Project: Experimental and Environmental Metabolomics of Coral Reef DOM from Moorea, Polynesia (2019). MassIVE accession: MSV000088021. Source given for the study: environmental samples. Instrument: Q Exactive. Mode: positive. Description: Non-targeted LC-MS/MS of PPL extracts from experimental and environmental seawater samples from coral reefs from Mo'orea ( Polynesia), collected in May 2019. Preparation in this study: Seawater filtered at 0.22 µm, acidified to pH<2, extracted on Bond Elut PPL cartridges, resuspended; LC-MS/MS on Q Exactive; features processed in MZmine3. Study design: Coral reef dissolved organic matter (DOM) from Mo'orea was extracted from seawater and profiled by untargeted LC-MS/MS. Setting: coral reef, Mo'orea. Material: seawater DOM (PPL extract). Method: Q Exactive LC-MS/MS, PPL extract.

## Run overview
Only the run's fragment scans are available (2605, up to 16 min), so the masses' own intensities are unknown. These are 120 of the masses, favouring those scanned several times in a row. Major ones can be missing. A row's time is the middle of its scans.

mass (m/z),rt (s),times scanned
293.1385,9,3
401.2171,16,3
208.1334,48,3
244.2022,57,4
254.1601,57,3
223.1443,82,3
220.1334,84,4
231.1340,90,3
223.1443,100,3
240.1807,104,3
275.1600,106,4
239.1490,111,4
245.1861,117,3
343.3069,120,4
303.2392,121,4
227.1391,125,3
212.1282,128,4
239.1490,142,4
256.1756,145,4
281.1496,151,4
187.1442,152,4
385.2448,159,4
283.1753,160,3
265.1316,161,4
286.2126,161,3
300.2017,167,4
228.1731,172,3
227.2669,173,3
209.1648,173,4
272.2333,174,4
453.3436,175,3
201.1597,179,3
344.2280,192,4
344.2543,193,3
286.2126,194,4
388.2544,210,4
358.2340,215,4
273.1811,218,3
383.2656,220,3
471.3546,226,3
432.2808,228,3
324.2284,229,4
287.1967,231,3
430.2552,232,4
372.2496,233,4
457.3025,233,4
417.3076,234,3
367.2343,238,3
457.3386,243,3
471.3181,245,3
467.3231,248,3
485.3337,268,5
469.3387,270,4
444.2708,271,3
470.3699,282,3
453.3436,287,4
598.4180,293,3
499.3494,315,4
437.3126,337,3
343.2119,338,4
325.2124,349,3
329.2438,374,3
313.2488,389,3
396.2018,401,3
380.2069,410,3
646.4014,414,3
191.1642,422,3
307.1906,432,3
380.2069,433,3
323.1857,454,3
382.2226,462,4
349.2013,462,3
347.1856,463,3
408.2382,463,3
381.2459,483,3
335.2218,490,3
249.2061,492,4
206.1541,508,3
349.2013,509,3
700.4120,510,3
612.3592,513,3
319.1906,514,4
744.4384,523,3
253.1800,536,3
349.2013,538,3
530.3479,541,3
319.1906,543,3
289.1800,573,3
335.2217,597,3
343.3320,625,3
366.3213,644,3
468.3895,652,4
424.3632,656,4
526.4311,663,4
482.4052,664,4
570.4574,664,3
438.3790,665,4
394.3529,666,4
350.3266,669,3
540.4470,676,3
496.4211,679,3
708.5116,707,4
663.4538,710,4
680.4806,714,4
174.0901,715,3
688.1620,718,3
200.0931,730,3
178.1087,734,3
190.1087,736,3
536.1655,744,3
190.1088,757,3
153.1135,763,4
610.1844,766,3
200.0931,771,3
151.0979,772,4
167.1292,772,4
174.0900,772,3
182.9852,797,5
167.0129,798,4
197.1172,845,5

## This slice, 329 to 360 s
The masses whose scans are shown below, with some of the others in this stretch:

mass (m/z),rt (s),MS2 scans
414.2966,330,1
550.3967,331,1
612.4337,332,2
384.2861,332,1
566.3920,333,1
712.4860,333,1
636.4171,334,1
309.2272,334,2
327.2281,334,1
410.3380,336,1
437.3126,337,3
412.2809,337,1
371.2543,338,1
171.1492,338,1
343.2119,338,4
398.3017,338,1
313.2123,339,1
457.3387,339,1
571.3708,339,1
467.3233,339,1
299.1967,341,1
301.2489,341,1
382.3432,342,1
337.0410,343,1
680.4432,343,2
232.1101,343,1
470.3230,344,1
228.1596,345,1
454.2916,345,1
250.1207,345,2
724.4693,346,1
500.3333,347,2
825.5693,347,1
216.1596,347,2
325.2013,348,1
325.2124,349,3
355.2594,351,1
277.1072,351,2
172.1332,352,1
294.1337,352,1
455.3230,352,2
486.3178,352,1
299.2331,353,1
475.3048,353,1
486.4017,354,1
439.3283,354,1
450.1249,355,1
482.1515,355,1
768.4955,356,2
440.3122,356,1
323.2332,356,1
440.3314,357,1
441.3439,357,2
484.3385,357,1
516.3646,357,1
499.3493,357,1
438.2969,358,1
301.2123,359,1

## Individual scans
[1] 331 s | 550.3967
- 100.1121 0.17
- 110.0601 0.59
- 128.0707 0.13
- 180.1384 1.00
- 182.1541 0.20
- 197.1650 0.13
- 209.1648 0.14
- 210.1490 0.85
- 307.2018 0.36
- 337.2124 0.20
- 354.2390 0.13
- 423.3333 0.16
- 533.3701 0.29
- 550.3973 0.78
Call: Composition C29H52N5O5+; not identified further. (p = 0.95).
Assigned peaks: 100.1121 C6H14N+; 110.0601 C6H8NO+; 128.0707 C6H10NO2+; 180.1384 C11H18NO+; 182.1541 C11H20NO+; 197.1650 C11H21N2O+; 209.1648 C12H21N2O+; 210.1490 C12H20NO2+; 307.2018 C17H27N2O3+; 337.2124 C18H29N2O4+; 354.2390 C18H32N3O4+ (C11H20N2O lost); 423.3333 C23H43N4O3+ (C6H9NO2 lost); 533.3701 C29H49N4O5+ (NH3 lost); 550.3973 C29H52N5O5+ precursor

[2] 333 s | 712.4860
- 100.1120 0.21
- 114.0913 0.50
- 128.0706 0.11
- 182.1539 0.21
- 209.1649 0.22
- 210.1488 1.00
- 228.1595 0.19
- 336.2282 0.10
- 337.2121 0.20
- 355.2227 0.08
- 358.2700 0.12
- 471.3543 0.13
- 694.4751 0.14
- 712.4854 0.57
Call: C36H66N5O9+; most likely C36H65N5O9 as [M+H]+. No structure assigned. (p = 0.98). Class: Fatty Acyls.
Possible structures for C36H65N5O9 [M+H]+ (probability): O=C(O)CCCCCNC(=O)CCCCCNC(=O)CCCCCNC(=O)CCCCCNC(=O)CCCCCNC(=O)CCCCC(=O)O (0.44); other (0.56)
Assigned peaks: 100.1120 C6H14N+; 114.0913 C6H12NO+; 128.0706 C6H10NO2+; 182.1539 C11H20NO+; 209.1649 C12H21N2O+; 210.1488 C12H20NO2+; 228.1595 C12H22NO3+; 336.2282 C18H30N3O3+; 337.2121 C18H29N2O4+; 355.2227 C18H31N2O5+; 358.2700 C18H36N3O4+; 471.3543 C24H47N4O5+; 694.4751 C36H64N5O8+ (H2O lost); 712.4854 C36H66N5O9+ precursor

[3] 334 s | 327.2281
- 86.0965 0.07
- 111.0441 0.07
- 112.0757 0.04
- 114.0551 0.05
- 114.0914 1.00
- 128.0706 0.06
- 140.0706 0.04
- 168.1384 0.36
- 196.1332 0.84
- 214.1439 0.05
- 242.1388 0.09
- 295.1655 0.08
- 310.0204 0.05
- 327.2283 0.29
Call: Composition C17H31N2O4+; not identified further. (p = 1.00).
Assigned peaks: 86.0965 C5H12N+; 111.0441 C6H7O2+; 112.0757 C6H10NO+; 114.0551 C5H8NO2+; 114.0914 C6H12NO+; 128.0706 C6H10NO2+ (C11H21NO2 lost); 140.0706 C7H10NO2+ (C10H21NO2 lost); 168.1384 C10H18NO+ (C7H13NO3 lost); 196.1332 C11H18NO2+ (C6H13NO2 lost); 214.1439 C11H20NO3+ (C6H11NO lost); 242.1388 C12H20NO4+ (C5H11N lost); 327.2283 C17H31N2O4+ precursor

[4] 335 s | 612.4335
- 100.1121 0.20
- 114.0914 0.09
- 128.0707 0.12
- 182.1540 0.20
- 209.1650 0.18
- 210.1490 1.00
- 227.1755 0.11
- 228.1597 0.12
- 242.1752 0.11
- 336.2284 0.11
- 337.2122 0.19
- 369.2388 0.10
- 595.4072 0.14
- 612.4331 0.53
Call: C31H58N5O7+; most likely C31H57N5O7 as [M+H]+. No structure assigned. (p = 0.98). Class: Fatty Acyls.
Assigned peaks: 100.1121 C6H14N+; 114.0914 C6H12NO+; 128.0707 C6H10NO2+; 182.1540 C11H20NO+; 209.1650 C12H21N2O+; 210.1490 C12H20NO2+; 227.1755 C12H23N2O2+; 228.1597 C12H22NO3+; 242.1752 C13H24NO3+; 336.2284 C18H30N3O3+; 337.2122 C18H29N2O4+; 369.2388 C19H33N2O5+; 595.4072 C31H55N4O7+ (NH3 lost); 612.4331 C31H58N5O7+ precursor

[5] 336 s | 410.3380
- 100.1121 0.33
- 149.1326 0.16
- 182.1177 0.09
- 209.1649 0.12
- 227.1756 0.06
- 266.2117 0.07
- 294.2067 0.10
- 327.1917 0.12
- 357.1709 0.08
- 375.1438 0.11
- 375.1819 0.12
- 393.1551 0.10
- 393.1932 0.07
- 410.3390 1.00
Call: Tentative composition C23H44N3O3+. (p = 0.75).
Assigned peaks: 100.1121 C6H14N+; 149.1326 C11H17+; 182.1177 C10H16NO2+; 209.1649 C12H21N2O+; 227.1756 C12H23N2O2+ (C11H21NO lost); 266.2117 C16H28NO2+ (C7H16N2O lost); 294.2067 C17H28NO3+ (C6H16N2 lost); 410.3390 C23H44N3O3+ precursor

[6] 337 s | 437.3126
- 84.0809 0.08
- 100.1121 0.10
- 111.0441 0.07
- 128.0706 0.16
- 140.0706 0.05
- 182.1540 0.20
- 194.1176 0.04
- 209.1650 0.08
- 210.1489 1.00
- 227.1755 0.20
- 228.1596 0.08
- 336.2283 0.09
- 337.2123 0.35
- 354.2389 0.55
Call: Composition C23H41N4O4+; not identified further. (p = 0.95).
Assigned peaks: 84.0809 C5H10N+; 100.1121 C6H14N+; 111.0441 C6H7O2+; 128.0706 C6H10NO2+; 140.0706 C7H10NO2+; 182.1540 C11H20NO+; 194.1176 C11H16NO2+; 209.1650 C12H21N2O+; 210.1489 C12H20NO2+; 227.1755 C12H23N2O2+; 228.1596 C12H22NO3+; 336.2283 C18H30N3O3+ (C5H11NO lost); 337.2123 C18H29N2O4+ (C5H12N2 lost); 354.2389 C18H32N3O4+ (C5H9N lost)

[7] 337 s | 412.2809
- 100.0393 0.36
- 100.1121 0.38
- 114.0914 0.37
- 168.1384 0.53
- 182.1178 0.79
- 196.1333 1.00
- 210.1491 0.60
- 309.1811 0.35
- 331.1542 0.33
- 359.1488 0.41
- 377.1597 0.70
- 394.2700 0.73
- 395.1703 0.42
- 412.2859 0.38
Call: Tentative composition C21H38N3O5+. (p = 0.81).
Assigned peaks: 100.0393 C4H6NO2+; 100.1121 C6H14N+; 114.0914 C6H12NO+; 168.1384 C10H18NO+; 182.1178 C10H16NO2+; 196.1333 C11H18NO2+; 210.1491 C12H20NO2+; 309.1811 C16H25N2O4+ (C5H13NO lost); 394.2700 C21H36N3O4+ (H2O lost)

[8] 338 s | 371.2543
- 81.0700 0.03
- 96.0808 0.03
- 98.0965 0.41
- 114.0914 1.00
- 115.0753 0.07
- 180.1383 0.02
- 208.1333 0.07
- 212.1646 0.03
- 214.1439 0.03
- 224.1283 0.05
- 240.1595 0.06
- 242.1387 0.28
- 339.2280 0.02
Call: C19H35N2O5+; most likely C19H34N2O5 as [M+H]+. No structure assigned. (p = 0.76). Class: Fatty Acyls.
Assigned peaks: 98.0965 C6H12N+; 114.0914 C6H12NO+; 115.0753 C6H11O2+; 208.1333 C12H18NO2+ (C7H17NO3 lost); 224.1283 C12H18NO3+ (C7H17NO2 lost); 240.1595 C13H22NO3+ (C6H13NO2 lost); 242.1387 C12H20NO4+ (C7H15NO lost)

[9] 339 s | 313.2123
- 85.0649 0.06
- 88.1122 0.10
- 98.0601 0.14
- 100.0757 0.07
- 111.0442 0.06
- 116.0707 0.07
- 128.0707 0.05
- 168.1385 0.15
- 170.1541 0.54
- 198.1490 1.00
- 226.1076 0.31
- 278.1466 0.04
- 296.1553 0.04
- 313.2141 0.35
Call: C16H29N2O4+; most likely C16H28N2O4 as [M+H]+. No structure assigned. (p = 0.73).
Assigned peaks: 85.0649 C5H9O+; 88.1122 C5H14N+; 98.0601 C5H8NO+; 100.0757 C5H10NO+; 111.0442 C6H7O2+; 116.0707 C5H10NO2+ (C11H19NO2 lost); 128.0707 C6H10NO2+ (C10H19NO2 lost); 168.1385 C10H18NO+ (C6H11NO3 lost); 170.1541 C10H20NO+ (C6H9NO3 lost); 198.1490 C11H20NO2+ (C5H9NO2 lost); 226.1076 C11H16NO4+ (C5H13N lost); 313.2141 C16H29N2O4+ precursor

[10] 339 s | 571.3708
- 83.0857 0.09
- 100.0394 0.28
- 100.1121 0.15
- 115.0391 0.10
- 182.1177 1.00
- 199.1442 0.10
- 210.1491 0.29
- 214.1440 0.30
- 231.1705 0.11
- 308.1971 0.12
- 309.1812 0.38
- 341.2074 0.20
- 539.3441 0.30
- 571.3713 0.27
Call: C28H51N4O8+; most likely C28H50N4O8 as [M+H]+. No structure assigned. (p = 0.99). Class: Fatty Acyls.
Possible structures for C28H50N4O8 [M+H]+ (probability): COC(=O)CCC(=O)NCCCCCCNC(=O)CCCCC(=O)NCCCCCCNC(=O)CCC(=O)OC (in silico) (0.15); other (0.85)
Assigned peaks: 83.0857 C6H11+; 100.0394 C4H6NO2+; 100.1121 C6H14N+; 115.0391 C5H7O3+; 182.1177 C10H16NO2+; 199.1442 C10H19N2O2+; 210.1491 C12H20NO2+; 214.1440 C11H20NO3+; 231.1705 C11H23N2O3+; 308.1971 C16H26N3O3+; 309.1812 C16H25N2O4+; 341.2074 C17H29N2O5+; 539.3441 C27H47N4O7+ (CH4O lost); 571.3713 C28H51N4O8+ precursor

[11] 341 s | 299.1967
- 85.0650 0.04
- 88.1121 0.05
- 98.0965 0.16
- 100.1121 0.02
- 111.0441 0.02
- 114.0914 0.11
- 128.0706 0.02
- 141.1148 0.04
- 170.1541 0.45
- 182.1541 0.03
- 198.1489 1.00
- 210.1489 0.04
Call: Tentative composition C15H27N2O4+. Another ion of the same compound would help confirm this. (p = 0.51).
Assigned peaks: 88.1121 C5H14N+; 98.0965 C6H12N+; 114.0914 C6H12NO+ (C9H15NO3 lost); 170.1541 C10H20NO+ (C5H7NO3 lost); 198.1489 C11H20NO2+ (C4H7NO2 lost)

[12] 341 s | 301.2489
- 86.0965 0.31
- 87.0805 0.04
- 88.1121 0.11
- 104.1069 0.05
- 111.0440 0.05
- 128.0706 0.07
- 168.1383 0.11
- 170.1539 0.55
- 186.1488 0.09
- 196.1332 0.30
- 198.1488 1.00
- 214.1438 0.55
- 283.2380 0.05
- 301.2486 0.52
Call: C16H33N2O3+; most likely C16H32N2O3 as [M+H]+. No structure assigned. (p = 0.99). Class: Fatty Acyls.
Possible structures for C16H32N2O3 [M+H]+ (probability): CCCCCNC(=O)CCCCC(=O)NCCCCCO (in silico) (0.18); other (0.82)
Assigned peaks: 86.0965 C5H12N+; 87.0805 C5H11O+; 88.1121 C5H14N+; 104.1069 C5H14NO+ (C11H19NO2 lost); 111.0440 C6H7O2+; 128.0706 C6H10NO2+ (C10H23NO lost); 168.1383 C10H18NO+ (C6H15NO2 lost); 170.1539 C10H20NO+ (C6H13NO2 lost); 186.1488 C10H20NO2+ (C6H13NO lost); 198.1488 C11H20NO2+ (C5H13NO lost); 214.1438 C11H20NO3+ (C5H13N lost); 283.2380 C16H31N2O2+ (H2O lost); 301.2486 C16H33N2O3+ precursor

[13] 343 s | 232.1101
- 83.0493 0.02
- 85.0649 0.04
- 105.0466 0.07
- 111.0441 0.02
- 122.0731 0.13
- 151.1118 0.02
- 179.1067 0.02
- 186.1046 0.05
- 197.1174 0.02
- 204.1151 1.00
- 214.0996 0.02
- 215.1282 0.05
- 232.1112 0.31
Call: Composition C11H19ClNO2+; not identified further. (p = 0.91).
Assigned peaks: 85.0649 C5H9O+ (C6H10ClNO lost); 105.0466 C5H10Cl+ (C6H9NO2 lost); 122.0731 C5H13ClN+ (C6H6O2 lost); 186.1046 C10H17ClN+ (CH2O2 lost); 204.1151 C10H19ClNO+ (CO lost); 232.1112 C11H19ClNO2+ precursor

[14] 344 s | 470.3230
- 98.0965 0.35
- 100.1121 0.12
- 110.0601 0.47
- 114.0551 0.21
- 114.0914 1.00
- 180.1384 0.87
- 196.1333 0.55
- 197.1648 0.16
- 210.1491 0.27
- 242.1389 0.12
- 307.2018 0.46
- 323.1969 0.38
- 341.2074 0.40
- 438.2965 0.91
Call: Tentative composition C24H44N3O6+. This scan alone may not settle the call. (p = 0.73).
Assigned peaks: 98.0965 C6H12N+; 100.1121 C6H14N+; 110.0601 C6H8NO+; 114.0551 C5H8NO2+; 114.0914 C6H12NO+; 180.1384 C11H18NO+; 196.1333 C11H18NO2+; 197.1648 C11H21N2O+; 210.1491 C12H20NO2+; 242.1389 C12H20NO4+; 307.2018 C17H27N2O3+ (C7H17NO3 lost); 323.1969 C17H27N2O4+ (C7H17NO2 lost); 341.2074 C17H29N2O5+ (C7H15NO lost); 438.2965 C23H40N3O5+ (CH4O lost)

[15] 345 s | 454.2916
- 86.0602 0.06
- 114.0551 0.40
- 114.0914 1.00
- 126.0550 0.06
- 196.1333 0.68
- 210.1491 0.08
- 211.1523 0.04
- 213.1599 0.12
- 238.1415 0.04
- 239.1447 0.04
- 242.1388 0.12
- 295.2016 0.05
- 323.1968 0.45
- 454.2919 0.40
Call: Formula C23H39N3O6 ([M+H]+), rings plus double bonds: 6. No structure assigned.
Assigned peaks: 86.0602 C4H8NO+; 114.0551 C5H8NO2+; 114.0914 C6H12NO+; 126.0550 C6H8NO2+; 196.1333 C11H18NO2+; 210.1491 C12H20NO2+; 213.1599 C11H21N2O2+; 242.1388 C12H20NO4+; 295.2016 C16H27N2O3+ (C7H13NO3 lost); 323.1968 C17H27N2O4+ (C6H13NO2 lost); 454.2919 C23H40N3O6+ precursor

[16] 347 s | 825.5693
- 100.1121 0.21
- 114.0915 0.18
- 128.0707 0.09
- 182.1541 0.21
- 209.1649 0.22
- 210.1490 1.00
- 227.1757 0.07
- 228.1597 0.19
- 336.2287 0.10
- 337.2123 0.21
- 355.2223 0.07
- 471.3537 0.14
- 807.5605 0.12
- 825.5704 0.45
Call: Mass differences fit H2O to 807.5605. By mass alone: 128.0707 C6H10NO2+, 114.0915 C6H12NO+, 100.1121 C6H14N+.

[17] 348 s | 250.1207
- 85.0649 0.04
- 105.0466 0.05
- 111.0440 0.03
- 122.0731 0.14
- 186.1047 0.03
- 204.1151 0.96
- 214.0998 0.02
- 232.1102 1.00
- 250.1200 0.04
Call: C11H21ClNO3+; most likely C11H20ClNO3 as [M+H]+. No structure assigned. (p = 0.97). Class: Fatty Acyls.
Possible structures for C11H20ClNO3 [M+H]+ (probability): O=C(O)CCCCC(=O)NCCCCCCl (in silico) (0.21); other (0.79)
Assigned peaks: 105.0466 C5H10Cl+ (C6H11NO3 lost); 122.0731 C5H13ClN+ (C6H8O3 lost); 204.1151 C10H19ClNO+ (CH2O2 lost); 232.1102 C11H19ClNO2+ (H2O lost); 250.1200 C11H21ClNO3+ precursor

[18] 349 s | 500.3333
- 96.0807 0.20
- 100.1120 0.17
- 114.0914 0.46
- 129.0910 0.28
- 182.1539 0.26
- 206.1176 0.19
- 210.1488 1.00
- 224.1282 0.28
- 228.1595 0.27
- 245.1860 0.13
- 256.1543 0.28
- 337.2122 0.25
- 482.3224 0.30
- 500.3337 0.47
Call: C25H46N3O7+; most likely C25H45N3O7 as [M+H]+. No structure assigned. (p = 0.98).
Assigned peaks: 96.0807 C6H10N+; 100.1120 C6H14N+; 114.0914 C6H12NO+; 129.0910 C7H13O2+; 182.1539 C11H20NO+; 206.1176 C12H16NO2+; 210.1488 C12H20NO2+; 224.1282 C12H18NO3+; 228.1595 C12H22NO3+; 245.1860 C12H25N2O3+; 256.1543 C13H22NO4+; 337.2122 C18H29N2O4+ (C7H17NO3 lost); 482.3224 C25H44N3O6+ (H2O lost); 500.3337 C25H46N3O7+ precursor

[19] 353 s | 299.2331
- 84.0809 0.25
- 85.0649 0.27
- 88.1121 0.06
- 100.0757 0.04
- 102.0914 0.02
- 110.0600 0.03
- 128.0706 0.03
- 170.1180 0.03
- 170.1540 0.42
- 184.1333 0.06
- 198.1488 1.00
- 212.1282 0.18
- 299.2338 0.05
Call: C16H31N2O3+; most likely C16H30N2O3 as [M+H]+. No structure assigned. (p = 0.92).
Assigned peaks: 84.0809 C5H10N+; 85.0649 C5H9O+; 88.1121 C5H14N+; 170.1540 C10H20NO+ (C6H11NO2 lost); 184.1333 C10H18NO2+ (C6H13NO lost); 198.1488 C11H20NO2+ (C5H11NO lost); 212.1282 C11H18NO3+ (C5H13N lost); 299.2338 C16H31N2O3+ precursor

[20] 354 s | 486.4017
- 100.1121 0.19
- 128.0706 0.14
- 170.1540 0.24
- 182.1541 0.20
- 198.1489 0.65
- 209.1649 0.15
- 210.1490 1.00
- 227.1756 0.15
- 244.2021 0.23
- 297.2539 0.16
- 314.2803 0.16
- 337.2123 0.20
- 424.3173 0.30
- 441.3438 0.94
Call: Tentative composition C25H52N5O4+. (p = 0.64).
Assigned peaks: 100.1121 C6H14N+; 128.0706 C6H10NO2+; 170.1540 C10H20NO+; 182.1541 C11H20NO+; 198.1489 C11H20NO2+; 209.1649 C12H21N2O+; 210.1490 C12H20NO2+; 227.1756 C12H23N2O2+; 244.2021 C12H26N3O2+; 297.2539 C17H33N2O2+ (C8H19N3O2 lost); 314.2803 C17H36N3O2+ (C8H16N2O2 lost); 441.3438 C23H45N4O4+ (C2H7N lost)

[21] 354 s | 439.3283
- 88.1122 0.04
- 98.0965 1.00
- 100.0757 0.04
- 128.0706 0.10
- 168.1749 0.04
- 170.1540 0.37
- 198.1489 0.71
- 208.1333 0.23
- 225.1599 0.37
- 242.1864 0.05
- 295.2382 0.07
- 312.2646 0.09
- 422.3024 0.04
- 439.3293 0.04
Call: Composition C23H43N4O4+; not identified further. (p = 0.95).
Assigned peaks: 88.1122 C5H14N+; 98.0965 C6H12N+; 100.0757 C5H10NO+; 128.0706 C6H10NO2+; 170.1540 C10H20NO+; 198.1489 C11H20NO2+; 208.1333 C12H18NO2+; 225.1599 C12H21N2O2+; 242.1864 C12H24N3O2+ (C11H19NO2 lost); 295.2382 C17H31N2O2+ (C6H12N2O2 lost); 312.2646 C17H34N3O2+ (C6H9NO2 lost); 422.3024 C23H40N3O4+ (NH3 lost); 439.3293 C23H43N4O4+ precursor

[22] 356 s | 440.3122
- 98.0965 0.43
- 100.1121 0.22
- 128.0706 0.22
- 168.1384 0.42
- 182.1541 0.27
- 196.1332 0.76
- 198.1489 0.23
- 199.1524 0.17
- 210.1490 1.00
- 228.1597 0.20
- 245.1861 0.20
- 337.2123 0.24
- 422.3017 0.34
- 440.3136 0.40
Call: Tentative composition C23H42N3O5+. (p = 0.84).
Assigned peaks: 98.0965 C6H12N+; 100.1121 C6H14N+; 128.0706 C6H10NO2+; 168.1384 C10H18NO+; 182.1541 C11H20NO+; 196.1332 C11H18NO2+; 198.1489 C11H20NO2+; 210.1490 C12H20NO2+; 228.1597 C12H22NO3+; 245.1861 C12H25N2O3+ (C11H17NO2 lost); 337.2123 C18H29N2O4+ (C5H13NO lost); 422.3017 C23H40N3O4+ (H2O lost); 440.3136 C23H42N3O5+ precursor

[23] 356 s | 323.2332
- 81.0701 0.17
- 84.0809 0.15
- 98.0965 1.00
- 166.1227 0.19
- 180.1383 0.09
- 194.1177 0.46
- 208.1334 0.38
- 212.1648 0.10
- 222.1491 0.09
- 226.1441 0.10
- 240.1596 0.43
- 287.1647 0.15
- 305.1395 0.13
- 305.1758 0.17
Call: Tentative composition C18H31N2O3+. Another ion of the same compound would help confirm this. (p = 0.59).
Assigned peaks: 81.0701 C6H9+; 84.0809 C5H10N+; 98.0965 C6H12N+; 166.1227 C10H16NO+ (C8H15NO2 lost); 180.1383 C11H18NO+ (C7H13NO2 lost); 194.1177 C11H16NO2+ (C7H15NO lost); 208.1334 C12H18NO2+ (C6H13NO lost); 212.1648 C12H22NO2+ (C6H9NO lost); 222.1491 C13H20NO2+ (C5H11NO lost); 226.1441 C12H20NO3+ (C6H11N lost); 240.1596 C13H22NO3+ (C5H9N lost)

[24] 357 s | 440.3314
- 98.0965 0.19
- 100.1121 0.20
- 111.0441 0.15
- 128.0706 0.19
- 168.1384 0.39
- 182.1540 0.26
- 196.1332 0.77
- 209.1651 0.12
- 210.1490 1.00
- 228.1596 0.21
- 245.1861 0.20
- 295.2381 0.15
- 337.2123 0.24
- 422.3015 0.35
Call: Tentative composition C23H43N4O4+. The selected precursor is its M+1 isotope peak. (p = 0.70)

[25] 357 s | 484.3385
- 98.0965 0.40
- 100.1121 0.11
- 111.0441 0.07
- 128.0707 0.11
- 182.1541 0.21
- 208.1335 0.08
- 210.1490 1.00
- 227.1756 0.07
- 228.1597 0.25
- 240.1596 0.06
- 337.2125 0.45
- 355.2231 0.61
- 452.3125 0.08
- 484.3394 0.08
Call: Tentative composition C25H46N3O6+. (p = 0.73).
Assigned peaks: 98.0965 C6H12N+; 100.1121 C6H14N+; 111.0441 C6H7O2+; 128.0707 C6H10NO2+; 182.1541 C11H20NO+; 208.1335 C12H18NO2+; 210.1490 C12H20NO2+; 227.1756 C12H23N2O2+; 228.1597 C12H22NO3+; 240.1596 C13H22NO3+; 337.2125 C18H29N2O4+ (C7H17NO2 lost); 355.2231 C18H31N2O5+ (C7H15NO lost); 452.3125 C24H42N3O5+ (CH4O lost); 484.3394 C25H46N3O6+ precursor

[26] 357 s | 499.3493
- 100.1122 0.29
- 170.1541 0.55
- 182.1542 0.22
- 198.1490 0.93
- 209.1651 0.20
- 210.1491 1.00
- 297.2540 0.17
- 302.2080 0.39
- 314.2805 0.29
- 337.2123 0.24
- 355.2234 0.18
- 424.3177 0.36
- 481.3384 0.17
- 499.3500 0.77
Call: Tentative composition C25H47N4O6+. (p = 0.83).
Assigned peaks: 100.1122 C6H14N+; 170.1541 C10H20NO+; 182.1542 C11H20NO+; 198.1490 C11H20NO2+; 209.1651 C12H21N2O+; 210.1491 C12H20NO2+; 297.2540 C17H33N2O2+; 302.2080 C14H28N3O4+ (C11H19NO2 lost); 314.2805 C17H36N3O2+ (C8H11NO4 lost); 337.2123 C18H29N2O4+ (C7H18N2O2 lost); 355.2234 C18H31N2O5+ (C7H16N2O lost); 424.3177 C23H42N3O4+ (C2H5NO2 lost); 481.3384 C25H45N4O5+ (H2O lost); 499.3500 C25H47N4O6+ precursor

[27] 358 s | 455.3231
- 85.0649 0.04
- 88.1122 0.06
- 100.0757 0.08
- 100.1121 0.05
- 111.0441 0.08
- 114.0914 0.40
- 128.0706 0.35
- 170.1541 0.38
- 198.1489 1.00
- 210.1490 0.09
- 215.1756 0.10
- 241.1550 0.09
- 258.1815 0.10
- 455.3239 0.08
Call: Tentative composition C23H43N4O5+. (p = 0.52).
Assigned peaks: 85.0649 C5H9O+; 88.1122 C5H14N+; 100.0757 C5H10NO+; 100.1121 C6H14N+; 111.0441 C6H7O2+; 114.0914 C6H12NO+; 128.0706 C6H10NO2+; 170.1541 C10H20NO+; 198.1489 C11H20NO2+; 210.1490 C12H20NO2+; 215.1756 C11H23N2O2+; 241.1550 C12H21N2O3+; 258.1815 C12H24N3O3+ (C11H19NO2 lost); 455.3239 C23H43N4O5+ precursor

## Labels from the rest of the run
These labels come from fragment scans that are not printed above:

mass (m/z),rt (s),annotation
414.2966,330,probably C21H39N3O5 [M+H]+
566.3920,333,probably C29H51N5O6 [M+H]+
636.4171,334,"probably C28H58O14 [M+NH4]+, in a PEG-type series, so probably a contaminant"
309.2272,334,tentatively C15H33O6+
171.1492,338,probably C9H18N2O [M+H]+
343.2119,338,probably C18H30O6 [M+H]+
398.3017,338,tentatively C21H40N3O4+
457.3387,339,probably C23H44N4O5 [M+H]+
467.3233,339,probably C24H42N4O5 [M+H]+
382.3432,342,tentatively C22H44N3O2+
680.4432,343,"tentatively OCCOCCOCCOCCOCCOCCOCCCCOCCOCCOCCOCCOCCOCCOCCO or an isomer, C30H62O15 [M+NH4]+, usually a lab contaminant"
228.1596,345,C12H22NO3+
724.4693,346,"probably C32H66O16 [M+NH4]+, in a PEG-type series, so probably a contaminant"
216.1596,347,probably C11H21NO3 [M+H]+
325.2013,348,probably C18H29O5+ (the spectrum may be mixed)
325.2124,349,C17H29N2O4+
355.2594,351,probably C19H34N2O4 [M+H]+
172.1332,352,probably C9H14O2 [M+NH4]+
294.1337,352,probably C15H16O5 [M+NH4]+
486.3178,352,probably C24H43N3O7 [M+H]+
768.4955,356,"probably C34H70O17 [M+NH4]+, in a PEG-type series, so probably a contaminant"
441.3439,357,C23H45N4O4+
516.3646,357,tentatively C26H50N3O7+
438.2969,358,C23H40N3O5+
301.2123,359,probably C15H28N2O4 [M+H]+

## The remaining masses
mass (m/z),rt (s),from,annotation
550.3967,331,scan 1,C29H52N5O5+
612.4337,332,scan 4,probably C31H57N5O7 [M+H]+
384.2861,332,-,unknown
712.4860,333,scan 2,probably C36H65N5O9 [M+H]+
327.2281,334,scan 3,C17H31N2O4+
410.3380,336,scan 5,tentatively C23H44N3O3+
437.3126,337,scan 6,C23H41N4O4+
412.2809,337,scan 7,tentatively C21H38N3O5+
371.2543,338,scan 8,probably C19H34N2O5 [M+H]+
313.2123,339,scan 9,probably C16H28N2O4 [M+H]+
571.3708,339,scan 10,probably C28H50N4O8 [M+H]+
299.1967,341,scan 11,tentatively C15H27N2O4+
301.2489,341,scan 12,probably C16H32N2O3 [M+H]+
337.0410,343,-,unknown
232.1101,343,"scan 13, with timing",probably [M+H-H2O]+ of the molecule that gives 250.1207 (C11H20ClNO3)
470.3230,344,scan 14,tentatively C24H44N3O6+
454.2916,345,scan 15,probably C23H39N3O6 [M+H]+
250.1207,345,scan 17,probably C11H20ClNO3 [M+H]+
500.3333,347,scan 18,probably C25H45N3O7 [M+H]+
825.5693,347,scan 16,unknown
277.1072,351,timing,probably [M+H]+ of the molecule that gives 294.1337 (C15H16O5)
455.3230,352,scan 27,tentatively C23H43N4O5+
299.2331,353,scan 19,probably C16H30N2O3 [M+H]+
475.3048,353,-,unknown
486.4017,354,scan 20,tentatively C25H52N5O4+
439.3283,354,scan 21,C23H43N4O4+
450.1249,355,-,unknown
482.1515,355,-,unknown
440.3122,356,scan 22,tentatively C23H42N3O5+
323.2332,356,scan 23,tentatively C18H31N2O3+
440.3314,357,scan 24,perhaps an isotope peak of C23H43N4O4+
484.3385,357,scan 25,tentatively C25H46N3O6+
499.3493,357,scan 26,tentatively C25H47N4O6+

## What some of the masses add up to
- At 345 s, 2 masses probably come from one molecule, C11H20ClNO3: 250.1207 [M+H]+ and 232.1101 [M+H-H2O]+.
- At 352 s, 2 masses probably come from one molecule, C15H16O5: 294.1337 [M+NH4]+ and 277.1072 [M+H]+.